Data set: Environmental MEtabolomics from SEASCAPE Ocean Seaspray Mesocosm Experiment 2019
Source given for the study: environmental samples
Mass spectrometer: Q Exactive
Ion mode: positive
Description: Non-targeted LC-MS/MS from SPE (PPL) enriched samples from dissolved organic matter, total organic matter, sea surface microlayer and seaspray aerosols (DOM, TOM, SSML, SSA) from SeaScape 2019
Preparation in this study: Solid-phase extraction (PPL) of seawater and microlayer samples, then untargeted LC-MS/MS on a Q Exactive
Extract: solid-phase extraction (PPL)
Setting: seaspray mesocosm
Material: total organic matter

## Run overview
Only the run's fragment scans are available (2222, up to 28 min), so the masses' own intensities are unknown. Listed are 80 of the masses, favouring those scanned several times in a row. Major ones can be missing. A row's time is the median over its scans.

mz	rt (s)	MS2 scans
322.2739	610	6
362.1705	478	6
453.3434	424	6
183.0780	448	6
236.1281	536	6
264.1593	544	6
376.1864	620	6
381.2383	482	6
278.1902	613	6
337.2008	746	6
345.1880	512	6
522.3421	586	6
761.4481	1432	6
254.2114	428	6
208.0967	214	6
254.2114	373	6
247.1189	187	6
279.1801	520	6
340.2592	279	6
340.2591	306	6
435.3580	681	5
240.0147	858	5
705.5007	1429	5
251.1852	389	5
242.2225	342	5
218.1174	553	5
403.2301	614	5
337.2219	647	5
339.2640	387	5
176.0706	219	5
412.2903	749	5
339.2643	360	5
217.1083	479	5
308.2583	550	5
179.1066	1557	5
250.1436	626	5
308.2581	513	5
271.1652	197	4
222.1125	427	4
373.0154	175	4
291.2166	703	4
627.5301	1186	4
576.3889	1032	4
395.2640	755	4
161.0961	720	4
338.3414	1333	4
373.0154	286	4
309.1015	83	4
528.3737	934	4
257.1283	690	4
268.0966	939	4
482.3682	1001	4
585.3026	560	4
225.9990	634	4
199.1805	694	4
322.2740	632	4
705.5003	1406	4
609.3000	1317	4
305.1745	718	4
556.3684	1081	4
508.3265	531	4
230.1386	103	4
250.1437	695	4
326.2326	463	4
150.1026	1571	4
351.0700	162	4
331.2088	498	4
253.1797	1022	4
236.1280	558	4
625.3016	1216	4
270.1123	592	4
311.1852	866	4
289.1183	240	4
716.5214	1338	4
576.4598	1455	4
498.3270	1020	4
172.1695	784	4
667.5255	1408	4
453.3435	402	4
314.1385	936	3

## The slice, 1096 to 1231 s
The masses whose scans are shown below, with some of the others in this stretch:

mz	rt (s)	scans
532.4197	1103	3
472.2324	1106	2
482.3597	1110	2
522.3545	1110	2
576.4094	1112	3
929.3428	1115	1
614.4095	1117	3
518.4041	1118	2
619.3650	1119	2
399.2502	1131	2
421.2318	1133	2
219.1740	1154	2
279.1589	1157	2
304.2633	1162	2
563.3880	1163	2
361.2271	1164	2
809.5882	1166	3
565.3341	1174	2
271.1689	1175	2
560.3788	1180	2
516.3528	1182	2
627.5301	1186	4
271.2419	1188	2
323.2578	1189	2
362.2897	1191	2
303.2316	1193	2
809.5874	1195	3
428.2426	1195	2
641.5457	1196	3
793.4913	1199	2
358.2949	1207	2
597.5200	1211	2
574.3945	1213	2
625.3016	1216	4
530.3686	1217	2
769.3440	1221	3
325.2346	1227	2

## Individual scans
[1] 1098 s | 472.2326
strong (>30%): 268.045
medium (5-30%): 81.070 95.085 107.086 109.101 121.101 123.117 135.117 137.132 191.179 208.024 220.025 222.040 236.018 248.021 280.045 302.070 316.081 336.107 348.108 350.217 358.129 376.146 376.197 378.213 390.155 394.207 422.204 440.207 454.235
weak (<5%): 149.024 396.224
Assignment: Likely formula C26H33NO7 ([M+H]+, ion C26H34NO7+). (p = 0.89).
Annotated peaks:
81.070 C6H9+
95.085 C7H11+
107.086 C8H11+
109.101 C8H13+
121.101 C9H13+
123.117 C9H15+
135.117 C10H15+
137.132 C10H17+
149.024 C8H5O3+
191.179 C14H23+
208.024 C9H6NO5+
222.040 C10H8NO5+
236.018 C10H6NO6+
268.045 C11H10NO7+
280.045 C12H10NO7+
316.081 C16H14NO6+
336.107 C16H18NO7+
348.108 C17H18NO7+
358.129 C19H20NO6+
390.155 C20H24NO7+
440.207 C25H30NO6+

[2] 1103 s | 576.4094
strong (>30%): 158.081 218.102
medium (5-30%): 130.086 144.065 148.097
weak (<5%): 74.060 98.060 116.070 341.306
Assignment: Ranked ion formulas (unconfirmed): C30H58NO9+ 0.72. If C30H58NO9+: fragment formulas: 218.102 C9H16NO5+, 158.081 C7H12NO3+, 148.097 C6H14NO3+, 144.065 C6H10NO3+, 130.086 C6H12NO2+, 116.070 C5H10NO2+.

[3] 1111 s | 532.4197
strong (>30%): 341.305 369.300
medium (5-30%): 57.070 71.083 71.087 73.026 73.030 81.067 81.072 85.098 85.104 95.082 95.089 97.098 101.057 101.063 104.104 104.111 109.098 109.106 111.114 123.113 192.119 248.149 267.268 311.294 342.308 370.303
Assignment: Low-mass fragments fit 57.070 C4H9+. Ranked ion formulas (unconfirmed): C29H58NO7+ 0.12.

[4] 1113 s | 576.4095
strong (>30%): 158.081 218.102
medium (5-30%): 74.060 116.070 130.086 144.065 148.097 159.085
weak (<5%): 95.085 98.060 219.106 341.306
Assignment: Tentative composition C30H58NO9+. This scan alone may not settle the call. (p = 0.86).
Annotated peaks:
158.081 C7H12NO3+
218.102 C9H16NO5+

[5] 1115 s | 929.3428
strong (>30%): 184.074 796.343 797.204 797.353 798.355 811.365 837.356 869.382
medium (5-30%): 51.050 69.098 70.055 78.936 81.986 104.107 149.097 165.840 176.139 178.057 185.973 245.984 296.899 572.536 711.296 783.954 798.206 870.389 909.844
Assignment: Low-mass fragments fit 149.097 C10H13O+, 104.107 C5H14NO+. Often a marker: 104.107 (choline); isomers are possible.

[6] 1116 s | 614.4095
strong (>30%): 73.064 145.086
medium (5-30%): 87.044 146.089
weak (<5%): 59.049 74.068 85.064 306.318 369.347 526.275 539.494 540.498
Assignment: Likely formula C29H56O12 ([M+NH4]+, ion C29H60NO12+). (p = 0.78).
Annotated peaks:
73.064 C4H9O+
87.044 C4H7O2+
145.086 C7H13O3+

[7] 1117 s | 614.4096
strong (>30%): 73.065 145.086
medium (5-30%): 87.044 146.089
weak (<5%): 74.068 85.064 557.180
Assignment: Likely formula C29H56O12 ([M+NH4]+, ion C29H60NO12+). (p = 0.78).
Annotated peaks:
73.065 C4H9O+
87.044 C4H7O2+
145.086 C7H13O3+

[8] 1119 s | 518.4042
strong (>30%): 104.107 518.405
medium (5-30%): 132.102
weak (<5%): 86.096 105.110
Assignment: Tentatively LDGCC 18:0, CCCCCCCCCCCCCCCCCC(=O)OCC(O)COC(OCC[N+](C)(C)C)C(=O)[O-] or a related isomer (C28H55NO7, [M+H]+). (p = 0.61).
Annotated peaks:
104.107 C5H14NO+
132.102 C6H14NO2+
518.405 C28H56NO7+ (precursor)

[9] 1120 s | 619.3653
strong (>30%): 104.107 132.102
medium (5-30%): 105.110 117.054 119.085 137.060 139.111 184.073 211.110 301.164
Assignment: Comes out with scan 6, and the two masses fit one molecule, C29H56O12, as [M+NH4]+ there and [M+Na]+ here. The ion is then C29H56NaO12+.

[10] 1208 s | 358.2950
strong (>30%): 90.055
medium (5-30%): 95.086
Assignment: The ion is C20H40NO4+. This scan alone may not settle the call. (p = 0.98).
Annotated peaks:
90.055 C3H8NO2+
95.086 C7H11+

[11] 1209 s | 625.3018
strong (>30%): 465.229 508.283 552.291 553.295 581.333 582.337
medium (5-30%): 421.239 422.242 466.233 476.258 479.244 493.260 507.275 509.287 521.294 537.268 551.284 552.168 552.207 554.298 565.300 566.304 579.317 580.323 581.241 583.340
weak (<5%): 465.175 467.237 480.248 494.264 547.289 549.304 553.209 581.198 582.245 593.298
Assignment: Tentative composition C36H41N4O6+. This scan alone may not settle the call.

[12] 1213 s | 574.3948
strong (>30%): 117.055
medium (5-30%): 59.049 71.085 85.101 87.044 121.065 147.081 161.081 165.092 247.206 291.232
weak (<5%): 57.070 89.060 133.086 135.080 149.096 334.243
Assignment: Tentatively CCCCCCCCCc1ccc(OCCOCCOCCOCCOCCOCCOCC(=O)OC)cc1 or a related isomer (C30H52O9, [M+NH4]+). (p = 0.53).
Annotated peaks:
59.049 C3H7O+
71.085 C5H11+
85.101 C6H13+
87.044 C4H7O2+
117.055 C5H9O3+
121.065 C8H9O+
147.081 C10H11O+
161.081 C7H13O4+
165.092 C10H13O2+
247.206 C17H27O+
291.232 C19H31O2+
Possible structures for C30H52O9 [M+NH4]+ (probability):
CCCCCCCCCc1ccc(OCCOCCOCCOCCOCCOCCOCC(=O)OC)cc1 0.41
CCCCCCCCCc1ccc(OCCOCCOCCOCCOCCOCCOCCC(=O)O)cc1 0.19
not listed 0.40

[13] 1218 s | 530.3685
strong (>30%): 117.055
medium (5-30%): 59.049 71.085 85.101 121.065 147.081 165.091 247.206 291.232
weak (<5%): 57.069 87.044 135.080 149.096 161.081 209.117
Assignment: Tentatively CCCCCCCCCc1ccc(OCCOCCOCCOCCOCCOCC(=O)OC)cc1 or a related isomer (C28H48O8, [M+NH4]+). (p = 0.51).
Annotated peaks:
59.049 C3H7O+
71.085 C5H11+
85.101 C6H13+
87.044 C4H7O2+
117.055 C5H9O3+
121.065 C8H9O+
147.081 C10H11O+
161.081 C7H13O4+
165.091 C10H13O2+
247.206 C17H27O+
291.232 C19H31O2+
Possible structures for C28H48O8 [M+NH4]+ (probability):
CCCCCCCCCc1ccc(OCCOCCOCCOCCOCCOCC(=O)OC)cc1 0.27
CCCCCCC(C)(C)c1ccc(OCCOCCOCCOCCOCCOCC(=O)OC)cc1 (in silico) 0.09
not listed 0.64

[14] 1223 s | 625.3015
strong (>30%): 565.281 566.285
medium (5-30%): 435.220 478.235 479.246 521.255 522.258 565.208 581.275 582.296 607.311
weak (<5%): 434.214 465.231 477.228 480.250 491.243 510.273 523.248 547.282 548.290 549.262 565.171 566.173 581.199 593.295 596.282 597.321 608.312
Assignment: Tentative composition C36H41N4O6+. (p = 0.51).
Annotated peaks:
521.255 C32H33N4O3+
565.281 C34H37N4O4+
581.275 C34H37N4O5+
582.296 C35H40N3O5+

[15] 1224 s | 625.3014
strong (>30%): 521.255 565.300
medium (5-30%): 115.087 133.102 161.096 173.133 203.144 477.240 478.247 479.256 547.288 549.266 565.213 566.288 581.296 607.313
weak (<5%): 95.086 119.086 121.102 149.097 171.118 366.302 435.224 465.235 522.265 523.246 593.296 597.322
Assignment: Low-mass fragments fit 173.133 C13H17+, 115.087 C5H11N2O+.

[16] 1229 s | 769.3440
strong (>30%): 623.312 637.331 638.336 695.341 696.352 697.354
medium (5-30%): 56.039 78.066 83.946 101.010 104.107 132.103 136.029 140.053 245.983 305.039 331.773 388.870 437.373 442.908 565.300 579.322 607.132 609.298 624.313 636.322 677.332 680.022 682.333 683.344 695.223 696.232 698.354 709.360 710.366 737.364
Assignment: Mass differences fit C3H2O3 to 683.344. Low-mass fragments fit 104.107 C5H14NO+.

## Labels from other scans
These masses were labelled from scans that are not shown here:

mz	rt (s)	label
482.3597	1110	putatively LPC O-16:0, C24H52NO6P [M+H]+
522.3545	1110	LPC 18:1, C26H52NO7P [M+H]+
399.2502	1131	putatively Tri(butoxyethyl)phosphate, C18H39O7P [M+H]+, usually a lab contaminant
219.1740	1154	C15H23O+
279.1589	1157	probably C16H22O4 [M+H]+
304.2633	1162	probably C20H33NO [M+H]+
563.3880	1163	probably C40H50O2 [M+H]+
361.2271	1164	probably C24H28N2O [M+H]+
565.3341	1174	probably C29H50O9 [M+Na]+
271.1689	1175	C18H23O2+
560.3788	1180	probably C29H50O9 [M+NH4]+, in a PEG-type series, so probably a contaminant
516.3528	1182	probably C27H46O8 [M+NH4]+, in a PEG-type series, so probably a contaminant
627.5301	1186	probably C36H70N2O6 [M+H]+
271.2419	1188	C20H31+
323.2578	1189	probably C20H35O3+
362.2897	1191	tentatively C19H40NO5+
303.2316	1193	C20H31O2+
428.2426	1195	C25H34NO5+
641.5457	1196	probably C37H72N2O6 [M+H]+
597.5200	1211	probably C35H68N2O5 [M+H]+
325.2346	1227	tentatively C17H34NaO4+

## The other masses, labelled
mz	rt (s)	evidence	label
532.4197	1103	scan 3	no label
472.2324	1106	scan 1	probably C26H33NO7 [M+H]+
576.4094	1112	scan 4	tentatively C30H58NO9+
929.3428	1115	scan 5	no label
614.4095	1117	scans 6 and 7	probably C29H56O12 [M+NH4]+
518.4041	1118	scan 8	tentatively LDGCC 18:0 or an isomer, C28H55NO7 [M+H]+
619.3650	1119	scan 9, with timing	probably [M+Na]+ of the molecule that gives 614.4095 (C29H56O12)
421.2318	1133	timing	probably [M+Na]+ of the molecule that gives 399.2502 (putatively Tri(butoxyethyl)phosphate), usually a lab contaminant
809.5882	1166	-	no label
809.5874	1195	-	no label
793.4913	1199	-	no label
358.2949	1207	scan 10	probably C20H40NO4+
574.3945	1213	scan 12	tentatively CCCCCCCCCc1ccc(OCCOCCOCCOCCOCCOCCOCC(=O)OC)cc1 or an isomer, C30H52O9 [M+NH4]+, usually a lab contaminant
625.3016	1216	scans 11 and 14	tentatively C36H41N4O6+
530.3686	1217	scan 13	tentatively CCCCCCCCCc1ccc(OCCOCCOCCOCCOCCOCC(=O)OC)cc1 or an isomer, C28H48O8 [M+NH4]+, usually a lab contaminant
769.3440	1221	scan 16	no label

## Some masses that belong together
- At 1117 s, 2 masses probably come from one molecule, C29H56O12: 614.4095 [M+NH4]+ and 619.3650 [M+Na]+.
- At 1131 s, 2 masses probably come from one molecule, putatively Tri(butoxyethyl)phosphate (C18H39O7P), usually a lab contaminant: 399.2502 [M+H]+ and 421.2318 [M+Na]+.